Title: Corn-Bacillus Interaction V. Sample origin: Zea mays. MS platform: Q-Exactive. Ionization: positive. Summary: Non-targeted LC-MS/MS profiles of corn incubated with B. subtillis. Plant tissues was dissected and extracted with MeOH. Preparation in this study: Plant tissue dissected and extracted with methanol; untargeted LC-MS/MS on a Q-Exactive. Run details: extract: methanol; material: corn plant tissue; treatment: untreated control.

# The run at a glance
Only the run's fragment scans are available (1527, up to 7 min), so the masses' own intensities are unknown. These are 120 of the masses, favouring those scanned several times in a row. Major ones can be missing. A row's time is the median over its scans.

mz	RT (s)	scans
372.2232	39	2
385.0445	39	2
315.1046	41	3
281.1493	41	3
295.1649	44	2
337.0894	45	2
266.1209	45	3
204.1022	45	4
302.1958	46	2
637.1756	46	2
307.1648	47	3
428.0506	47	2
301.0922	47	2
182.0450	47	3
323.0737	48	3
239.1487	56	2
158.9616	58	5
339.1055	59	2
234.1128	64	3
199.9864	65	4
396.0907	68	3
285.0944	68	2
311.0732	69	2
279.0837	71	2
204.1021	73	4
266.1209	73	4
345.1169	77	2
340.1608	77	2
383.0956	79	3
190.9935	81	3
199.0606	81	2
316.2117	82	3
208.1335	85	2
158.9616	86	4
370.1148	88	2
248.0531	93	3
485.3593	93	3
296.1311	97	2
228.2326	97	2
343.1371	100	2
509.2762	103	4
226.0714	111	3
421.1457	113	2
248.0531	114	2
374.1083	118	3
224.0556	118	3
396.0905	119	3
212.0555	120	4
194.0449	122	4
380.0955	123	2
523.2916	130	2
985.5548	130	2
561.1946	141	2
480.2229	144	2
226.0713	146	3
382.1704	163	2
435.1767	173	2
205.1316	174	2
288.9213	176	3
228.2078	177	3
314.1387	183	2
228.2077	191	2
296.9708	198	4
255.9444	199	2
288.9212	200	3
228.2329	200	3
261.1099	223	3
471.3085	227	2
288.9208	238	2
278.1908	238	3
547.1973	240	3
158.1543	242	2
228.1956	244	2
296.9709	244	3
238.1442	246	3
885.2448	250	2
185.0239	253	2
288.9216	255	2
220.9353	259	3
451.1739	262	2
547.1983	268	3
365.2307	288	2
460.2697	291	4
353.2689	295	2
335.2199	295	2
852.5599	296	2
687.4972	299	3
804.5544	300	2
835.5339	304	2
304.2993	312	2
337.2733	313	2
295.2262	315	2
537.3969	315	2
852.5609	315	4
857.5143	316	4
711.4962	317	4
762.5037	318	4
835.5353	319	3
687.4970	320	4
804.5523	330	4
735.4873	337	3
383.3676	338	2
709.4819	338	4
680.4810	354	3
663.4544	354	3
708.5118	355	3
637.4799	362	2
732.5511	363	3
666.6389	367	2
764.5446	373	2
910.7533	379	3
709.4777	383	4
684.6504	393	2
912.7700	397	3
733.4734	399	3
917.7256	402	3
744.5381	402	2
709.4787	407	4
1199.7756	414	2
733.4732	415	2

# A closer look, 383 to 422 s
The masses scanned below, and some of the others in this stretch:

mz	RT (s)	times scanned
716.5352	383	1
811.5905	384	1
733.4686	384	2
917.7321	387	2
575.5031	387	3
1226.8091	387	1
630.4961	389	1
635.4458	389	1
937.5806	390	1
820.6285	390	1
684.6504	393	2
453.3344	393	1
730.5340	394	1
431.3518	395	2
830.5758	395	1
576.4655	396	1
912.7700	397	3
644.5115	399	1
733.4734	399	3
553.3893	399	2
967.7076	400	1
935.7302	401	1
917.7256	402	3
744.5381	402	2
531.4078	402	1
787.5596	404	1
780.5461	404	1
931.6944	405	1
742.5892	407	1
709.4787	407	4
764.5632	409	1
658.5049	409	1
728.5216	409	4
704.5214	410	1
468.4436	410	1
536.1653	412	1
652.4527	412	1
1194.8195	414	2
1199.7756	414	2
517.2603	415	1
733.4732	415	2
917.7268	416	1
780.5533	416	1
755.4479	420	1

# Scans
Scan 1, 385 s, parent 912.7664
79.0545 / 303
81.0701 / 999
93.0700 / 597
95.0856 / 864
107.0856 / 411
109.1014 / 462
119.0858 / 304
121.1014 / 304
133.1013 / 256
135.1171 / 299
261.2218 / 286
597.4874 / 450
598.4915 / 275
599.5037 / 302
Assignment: Ion formula probably C57H102NO7+. This scan alone may not settle the call. Confidence 0.87.
Peaks:
599.5037 C39H67O4+
597.4874 C39H65O4+
261.2218 C18H29O+
135.1171 C10H15+
133.1013 C10H13+
121.1014 C9H13+
119.0858 C9H11+
109.1014 C8H13+
107.0856 C8H11+
95.0856 C7H11+
93.0700 C7H9+
81.0701 C6H9+
79.0545 C6H7+

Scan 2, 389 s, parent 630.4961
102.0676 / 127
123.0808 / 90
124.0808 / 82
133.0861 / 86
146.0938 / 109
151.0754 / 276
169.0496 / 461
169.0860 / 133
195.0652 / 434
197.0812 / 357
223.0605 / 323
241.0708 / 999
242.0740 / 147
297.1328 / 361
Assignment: Likely formula C35H64O8 ([M+NH4]+, ion C35H68NO8+). Confidence 0.79.
Peaks:
297.1328 C15H21O6+
241.0708 C11H13O6+
223.0605 C11H11O5+
197.0812 C10H13O4+
195.0652 C10H11O4+
169.0860 C9H13O3+
169.0496 C8H9O4+
151.0754 C9H11O2+
123.0808 C8H11O+

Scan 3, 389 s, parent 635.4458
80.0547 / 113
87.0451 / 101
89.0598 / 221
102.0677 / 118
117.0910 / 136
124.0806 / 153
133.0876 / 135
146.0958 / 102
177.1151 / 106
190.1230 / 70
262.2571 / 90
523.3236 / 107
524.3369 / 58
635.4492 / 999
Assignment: Low-mass fragments fit 117.0910 C6H13O2+, 89.0598 C4H9O2+.

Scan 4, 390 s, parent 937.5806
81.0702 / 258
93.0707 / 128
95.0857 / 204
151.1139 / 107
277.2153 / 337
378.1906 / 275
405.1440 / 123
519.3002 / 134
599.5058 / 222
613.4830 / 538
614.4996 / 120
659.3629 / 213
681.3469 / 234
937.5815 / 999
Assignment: Tentatively the lipid PI 40:4 (C49H87O13P, [M+Na]+). This scan alone may not settle the call. Confidence 0.69.
Peaks:
937.5815 precursor
599.5058 C39H67O4+
405.1440 C19H27NaO6P+
277.2153 C18H29O2+
95.0857 C7H11+
93.0707 C7H9+
81.0702 C6H9+

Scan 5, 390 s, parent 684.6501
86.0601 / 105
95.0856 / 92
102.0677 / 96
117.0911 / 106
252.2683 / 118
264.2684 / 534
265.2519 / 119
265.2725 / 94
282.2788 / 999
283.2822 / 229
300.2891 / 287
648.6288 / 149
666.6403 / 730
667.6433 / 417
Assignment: Likely formula C42H85NO5 ([M+H]+, ion C42H86NO5+). Confidence 0.99.
Peaks:
666.6403 C42H84NO4+ (H2O lost)
648.6288 C42H82NO3+ (2 H2O lost)
300.2891 C18H38NO2+
282.2788 C18H36NO+
265.2519 C18H33O+
264.2684 C18H34N+
252.2683 C17H34N+
117.0911 C6H13O2+
95.0856 C7H11+
86.0601 C4H8NO+

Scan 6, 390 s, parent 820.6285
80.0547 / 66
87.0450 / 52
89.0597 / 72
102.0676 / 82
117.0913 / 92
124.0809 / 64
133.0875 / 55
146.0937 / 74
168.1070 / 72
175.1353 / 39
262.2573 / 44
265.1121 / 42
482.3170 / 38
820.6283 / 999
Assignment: Probably HexCer 40:2;O3, C46H87NO9, as [M+Na]+. Another ion of the same compound would help confirm this. Confidence 0.89.
Peaks:
820.6283 precursor
175.1353 C12H17N+•
146.0937 C8H13NNa+
117.0913 C6H13O2+
87.0450 C4H7O2+

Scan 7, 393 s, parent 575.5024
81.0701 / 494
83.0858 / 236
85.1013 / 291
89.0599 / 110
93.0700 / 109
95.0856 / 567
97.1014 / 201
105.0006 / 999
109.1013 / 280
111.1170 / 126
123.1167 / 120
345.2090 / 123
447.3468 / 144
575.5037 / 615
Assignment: Ion formula probably C37H67O4+. The call may need more than this one scan. Confidence 0.73.
Peaks:
575.5037 precursor
447.3468 C28H47O4+
123.1167 C9H15+
111.1170 C8H15+
109.1013 C8H13+
97.1014 C7H13+
95.0856 C7H11+
93.0700 C7H9+
85.1013 C6H13+
83.0858 C6H11+
81.0701 C6H9+

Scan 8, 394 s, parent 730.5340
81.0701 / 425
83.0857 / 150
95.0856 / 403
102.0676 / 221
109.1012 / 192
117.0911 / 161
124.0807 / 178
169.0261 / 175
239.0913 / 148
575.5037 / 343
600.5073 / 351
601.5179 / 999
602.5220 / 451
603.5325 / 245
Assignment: Low-mass fragments fit 117.0911 C6H13O2+, 109.1012 C8H13+, 95.0856 C7H11+, 83.0857 C6H11+, 81.0701 C6H9+.

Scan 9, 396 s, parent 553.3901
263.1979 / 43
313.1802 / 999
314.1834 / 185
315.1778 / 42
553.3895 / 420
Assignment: Likely formula C30H58O5S ([M+Na]+, ion C30H58NaO5S+). Confidence 0.71.
Peaks:
553.3895 precursor
313.1802 C15H30NaO3S+
263.1979 C15H28NaO2+
Possible structures for C30H58O5S [M+Na]+ (probability):
Didodecyl 3,3'-sulphinylbispropionate, CCCCCCCCCCCCOC(=O)CC[S+]([O-])CCC(=O)OCCCCCCCCCCCC, p=0.37
other, p=0.63

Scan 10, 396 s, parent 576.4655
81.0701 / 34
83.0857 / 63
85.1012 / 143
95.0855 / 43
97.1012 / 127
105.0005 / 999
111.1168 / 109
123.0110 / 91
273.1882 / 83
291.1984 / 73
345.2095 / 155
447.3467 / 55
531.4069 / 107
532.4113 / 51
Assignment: Likely formula C32H62O5S ([M+NH4]+, ion C32H66NO5S+). Confidence 0.81. Likely class: Carboxylic acids and derivatives.
Peaks:
531.4069 C30H59O5S+ (C2H7N lost)
273.1882 C15H29O2S+
123.0110 C3H7O3S+
111.1168 C8H15+
105.0005 C3H5O2S+
97.1012 C7H13+
95.0855 C7H11+
85.1012 C6H13+
83.0857 C6H11+
Possible structures for C32H62O5S [M+NH4]+ (probability):
CCCCCCCCCCCCCCOC(=O)CCS(=O)CCC(=O)OCCCCCCCCCCCC (in silico), p=0.19
other, p=0.81

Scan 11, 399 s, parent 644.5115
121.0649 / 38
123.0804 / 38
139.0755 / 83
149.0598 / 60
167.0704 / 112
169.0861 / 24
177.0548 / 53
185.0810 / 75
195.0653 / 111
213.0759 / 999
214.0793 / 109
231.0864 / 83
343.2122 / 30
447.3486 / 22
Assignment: Likely formula C36H66O8 ([M+NH4]+, ion C36H70NO8+). Confidence 0.78.
Peaks:
231.0864 C10H15O6+
213.0759 C10H13O5+
195.0653 C10H11O4+
185.0810 C9H13O4+
177.0548 C10H9O3+
167.0704 C9H11O3+
149.0598 C9H9O2+
139.0755 C8H11O2+

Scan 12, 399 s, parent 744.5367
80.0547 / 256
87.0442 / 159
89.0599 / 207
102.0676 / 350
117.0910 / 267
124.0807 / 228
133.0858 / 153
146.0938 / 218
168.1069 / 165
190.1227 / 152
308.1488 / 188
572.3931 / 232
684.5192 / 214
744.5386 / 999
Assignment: Low-mass fragments fit 133.0858 C6H13O3+, 117.0910 C6H13O2+, 89.0599 C4H9O2+, 87.0442 C4H7O2+.

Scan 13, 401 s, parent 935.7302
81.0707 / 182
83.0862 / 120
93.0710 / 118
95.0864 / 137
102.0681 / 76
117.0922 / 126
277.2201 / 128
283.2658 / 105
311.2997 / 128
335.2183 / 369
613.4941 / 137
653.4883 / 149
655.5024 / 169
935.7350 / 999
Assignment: Ion formula probably C57H100NaO8+.
Peaks:
935.7350 precursor
613.4941 C41H66NaO2+
335.2183 C18H32NaO4+
95.0864 C7H11+
83.0862 C6H11+
81.0707 C6H9+

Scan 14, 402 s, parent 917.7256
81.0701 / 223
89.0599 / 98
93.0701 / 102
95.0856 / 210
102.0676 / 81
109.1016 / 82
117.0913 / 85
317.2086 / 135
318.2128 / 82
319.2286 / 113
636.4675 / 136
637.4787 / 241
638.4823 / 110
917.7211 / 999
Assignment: Ion formula probably C57H98NaO7+.
Peaks:
917.7211 precursor
637.4787 C39H66NaO5+
317.2086 C18H30NaO3+
117.0913 C6H13O2+
109.1016 C8H13+
95.0856 C7H11+
93.0701 C7H9+
81.0701 C6H9+

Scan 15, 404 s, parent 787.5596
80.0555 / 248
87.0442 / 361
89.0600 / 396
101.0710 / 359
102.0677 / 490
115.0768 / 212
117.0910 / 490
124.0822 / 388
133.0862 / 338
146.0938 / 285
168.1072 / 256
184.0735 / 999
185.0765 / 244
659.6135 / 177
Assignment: Probably PC 34:4;O, C42H76NO9P, as [M+NH4]+. Confidence 0.75.
Peaks:
184.0735 C5H15NO4P+
117.0910 C6H13O2+
101.0710 C4H9N2O+
87.0442 C4H7O2+

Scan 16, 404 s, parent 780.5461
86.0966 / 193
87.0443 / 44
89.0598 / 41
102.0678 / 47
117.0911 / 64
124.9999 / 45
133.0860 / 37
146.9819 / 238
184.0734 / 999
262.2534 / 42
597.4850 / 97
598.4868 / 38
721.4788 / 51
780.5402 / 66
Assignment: Low-mass fragments fit 117.0911 C6H13O2+, 86.0966 C5H12N+.

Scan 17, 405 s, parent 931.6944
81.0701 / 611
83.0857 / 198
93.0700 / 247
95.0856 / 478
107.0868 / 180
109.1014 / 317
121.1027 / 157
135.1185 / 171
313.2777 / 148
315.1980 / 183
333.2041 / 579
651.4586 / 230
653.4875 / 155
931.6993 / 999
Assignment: Low-mass fragments fit 109.1014 C8H13+, 95.0856 C7H11+, 93.0700 C7H9+, 83.0857 C6H11+, 81.0701 C6H9+.

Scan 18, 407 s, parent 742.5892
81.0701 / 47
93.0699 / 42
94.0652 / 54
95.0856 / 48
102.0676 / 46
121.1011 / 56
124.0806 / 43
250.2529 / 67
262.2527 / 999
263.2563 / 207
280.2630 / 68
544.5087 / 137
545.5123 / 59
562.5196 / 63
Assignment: Low-mass fragments fit 121.1011 C9H13+, 94.0652 C6H8N+.

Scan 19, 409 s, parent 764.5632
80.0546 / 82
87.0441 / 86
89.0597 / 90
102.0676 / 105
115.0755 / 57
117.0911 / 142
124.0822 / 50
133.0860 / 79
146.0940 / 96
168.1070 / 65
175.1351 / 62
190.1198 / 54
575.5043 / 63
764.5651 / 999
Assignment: Tentatively the lipid HexCer 36:2;O3 (C42H79NO9, [M+Na]+). This scan alone may not settle the call. Confidence 0.68.
Peaks:
764.5651 precursor
575.5043 C37H67O4+
190.1198 C10H17NNaO+
175.1351 C12H17N+•
146.0940 C8H13NNa+
117.0911 C6H13O2+
115.0755 C6H11O2+
87.0441 C4H7O2+

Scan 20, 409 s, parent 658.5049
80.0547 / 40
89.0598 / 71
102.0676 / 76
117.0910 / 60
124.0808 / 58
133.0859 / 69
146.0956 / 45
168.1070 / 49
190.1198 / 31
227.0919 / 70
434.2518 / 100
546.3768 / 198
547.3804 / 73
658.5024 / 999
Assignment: Low-mass fragments fit 133.0859 C6H13O3+, 117.0910 C6H13O2+, 89.0598 C4H9O2+.

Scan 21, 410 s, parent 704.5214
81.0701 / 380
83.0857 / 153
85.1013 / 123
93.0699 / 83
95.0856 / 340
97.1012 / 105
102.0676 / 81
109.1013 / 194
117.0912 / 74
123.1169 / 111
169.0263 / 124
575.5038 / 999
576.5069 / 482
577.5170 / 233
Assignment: Likely formula C38H71O8P ([M+NH4]+, ion C38H75NO8P+). Confidence 0.95.
Peaks:
575.5038 C37H67O4+
169.0263 C4H10O5P+
123.1169 C9H15+
117.0912 C6H13O2+
109.1013 C8H13+
97.1012 C7H13+
95.0856 C7H11+
93.0699 C7H9+
85.1013 C6H13+
83.0857 C6H11+
81.0701 C6H9+

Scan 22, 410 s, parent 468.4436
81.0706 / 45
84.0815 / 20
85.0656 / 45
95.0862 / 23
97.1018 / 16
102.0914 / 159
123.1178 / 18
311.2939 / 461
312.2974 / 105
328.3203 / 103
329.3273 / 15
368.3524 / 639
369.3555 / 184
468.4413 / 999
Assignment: Tentatively CCCCCCCCCCCCCCCCCC(=O)OCCN1C(C)(C)CC(O)CC1(C)C or a related isomer (C29H57NO3, [M+H]+). Confidence 0.62.
Peaks:
468.4413 precursor
368.3524 C23H46NO2+
328.3203 C20H42NO2+
311.2939 C20H39O2+
102.0914 C5H12NO+
85.0656 C5H9O+
81.0706 C6H9+

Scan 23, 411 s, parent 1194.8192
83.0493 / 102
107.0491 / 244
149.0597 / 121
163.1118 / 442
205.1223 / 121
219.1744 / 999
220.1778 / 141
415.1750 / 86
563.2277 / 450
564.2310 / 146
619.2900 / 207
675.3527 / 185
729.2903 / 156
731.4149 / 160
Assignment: [M+NH4]+ of C73H108O12, probably Antioxidant 1010, CC(C)(C)c1cc(CCC(=O)OCC(COC(=O)CCc2cc(C(C)(C)C)c(O)c(C(C)(C)C)c2)(COC(=O)CCc2cc(C(C)(C)C)c(O)c(C(C)(C)C)c2)COC(=O)CCc2cc(C(C)(C)C)c(O)c(C(C)(C)C)c2)cc(C(C)(C)C)c1O. Confidence 0.84.
Peaks:
731.4149 C44H59O9+
729.2903 C41H45O12+
675.3527 C40H51O9+
415.1750 C23H27O7+
219.1744 C15H23O+ (*Cc1cc(C(C)(C)C)c(O)c(C(C)(C)C)c1)
205.1223 C13H17O2+
163.1118 C11H15O+
149.0597 C9H9O2+
107.0491 C7H7O+ hydroxybenzyl
83.0493 C5H7O+
Possible structures for C73H108O12 [M+NH4]+ (probability):
Antioxidant 1010, CC(C)(C)c1cc(CCC(=O)OCC(COC(=O)CCc2cc(C(C)(C)C)c(O)c(C(C)(C)C)c2)(COC(=O)CCc2cc(C(C)(C)C)c(O)c(C(C)(C)C)c2)COC(=O)CCc2cc(C(C)(C)C)c(O)c(C(C)(C)C)c2)cc(C(C)(C)C)c1O, p=0.84
other, p=0.16

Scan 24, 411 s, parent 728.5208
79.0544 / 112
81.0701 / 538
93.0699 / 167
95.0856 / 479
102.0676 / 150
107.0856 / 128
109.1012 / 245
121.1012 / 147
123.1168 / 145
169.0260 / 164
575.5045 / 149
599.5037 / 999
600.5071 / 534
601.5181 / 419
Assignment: Likely CCCCCC=CCC=CCCCCCCCC(=O)OCC(COP(=O)(O)OC)OC(=O)CCCCCCCC=CCC=CCCCCC or a close isomer (C40H71O8P, [M+NH4]+). Confidence 0.70.
Peaks:
601.5181 C39H69O4+
599.5037 C39H67O4+
575.5045 C37H67O4+
169.0260 C4H10O5P+
123.1168 C9H15+
121.1012 C9H13+
109.1012 C8H13+
107.0856 C8H11+
95.0856 C7H11+
93.0699 C7H9+
81.0701 C6H9+
79.0544 C6H7+

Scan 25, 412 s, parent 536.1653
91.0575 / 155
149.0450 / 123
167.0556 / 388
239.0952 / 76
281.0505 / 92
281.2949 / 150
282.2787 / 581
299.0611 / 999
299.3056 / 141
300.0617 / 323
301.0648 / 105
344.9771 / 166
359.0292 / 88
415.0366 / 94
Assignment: Likely siloxane background ion. Confidence 0.95.

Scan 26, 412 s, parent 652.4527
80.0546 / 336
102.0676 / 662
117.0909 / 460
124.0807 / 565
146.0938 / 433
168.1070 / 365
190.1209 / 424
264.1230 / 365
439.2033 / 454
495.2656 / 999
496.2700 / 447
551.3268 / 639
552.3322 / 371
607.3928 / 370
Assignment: Low-mass fragments fit 117.0909 C6H13O2+.

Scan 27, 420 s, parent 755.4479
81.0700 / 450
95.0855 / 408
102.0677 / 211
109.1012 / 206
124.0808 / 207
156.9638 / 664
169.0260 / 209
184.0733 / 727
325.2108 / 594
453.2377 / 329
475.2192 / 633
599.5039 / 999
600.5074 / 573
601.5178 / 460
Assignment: Low-mass fragments fit 109.1012 C8H13+, 95.0855 C7H11+, 81.0700 C6H9+.

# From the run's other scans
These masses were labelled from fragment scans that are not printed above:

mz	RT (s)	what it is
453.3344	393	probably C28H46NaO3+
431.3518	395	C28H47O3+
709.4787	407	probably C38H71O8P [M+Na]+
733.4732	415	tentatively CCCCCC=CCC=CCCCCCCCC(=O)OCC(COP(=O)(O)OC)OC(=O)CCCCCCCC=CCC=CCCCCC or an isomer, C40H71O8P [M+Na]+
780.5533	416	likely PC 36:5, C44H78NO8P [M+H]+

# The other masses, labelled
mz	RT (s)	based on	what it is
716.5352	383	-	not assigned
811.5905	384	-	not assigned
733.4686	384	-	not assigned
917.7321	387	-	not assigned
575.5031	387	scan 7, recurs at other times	tentatively C37H67O4+ (perhaps background, or a peak's tail)
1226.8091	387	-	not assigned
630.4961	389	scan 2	probably C35H64O8 [M+NH4]+
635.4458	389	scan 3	not assigned
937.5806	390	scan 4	tentatively PI 40:4, C49H87O13P [M+Na]+
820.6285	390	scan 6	likely HexCer 40:2;O3, C46H87NO9 [M+Na]+
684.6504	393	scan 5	probably C42H85NO5 [M+H]+
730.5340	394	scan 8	not assigned
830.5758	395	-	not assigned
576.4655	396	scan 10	probably C32H62O5S [M+NH4]+
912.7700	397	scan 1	tentatively C57H102NO7+
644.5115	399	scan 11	probably C36H66O8 [M+NH4]+
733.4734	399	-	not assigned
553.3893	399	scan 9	probably C30H58O5S [M+Na]+
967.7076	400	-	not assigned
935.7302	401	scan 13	tentatively C57H100NaO8+
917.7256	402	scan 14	tentatively C57H98NaO7+
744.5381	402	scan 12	not assigned
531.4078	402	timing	probably [M+H]+ of the molecule that gives 553.3893 (C30H58O5S)
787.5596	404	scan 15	likely PC 34:4;O, C42H76NO9P [M+NH4]+
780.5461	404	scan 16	not assigned
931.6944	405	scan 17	not assigned
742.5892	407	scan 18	not assigned
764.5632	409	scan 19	tentatively HexCer 36:2;O3, C42H79NO9 [M+Na]+
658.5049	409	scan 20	not assigned
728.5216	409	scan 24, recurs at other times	likely CCCCCC=CCC=CCCCCCCCC(=O)OCC(COP(=O)(O)OC)OC(=O)CCCCCCCC=CCC=CCCCCC or an isomer, C40H71O8P [M+NH4]+ (perhaps background, or a peak's tail)
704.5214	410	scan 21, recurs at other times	probably C38H71O8P [M+NH4]+ (perhaps background, or a peak's tail)
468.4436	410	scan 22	tentatively CCCCCCCCCCCCCCCCCC(=O)OCCN1C(C)(C)CC(O)CC1(C)C or an isomer, C29H57NO3 [M+H]+, usually a lab contaminant
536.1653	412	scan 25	probably a siloxane background ion
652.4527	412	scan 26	not assigned
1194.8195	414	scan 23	likely Antioxidant 1010, C73H108O12 [M+NH4]+, usually a lab contaminant
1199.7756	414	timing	probably [M+Na]+ of the molecule that gives 1194.8195 (likely Antioxidant 1010), usually a lab contaminant
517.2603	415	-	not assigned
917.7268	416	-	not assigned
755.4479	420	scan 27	not assigned

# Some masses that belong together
- At 399 s, 2 masses probably come from one molecule, C30H58O5S: 553.3893 [M+Na]+ and 531.4078 [M+H]+.
- At 414 s, 2 masses probably come from one molecule, likely Antioxidant 1010 (C73H108O12), usually a lab contaminant: 1194.8195 [M+NH4]+ and 1199.7756 [M+Na]+.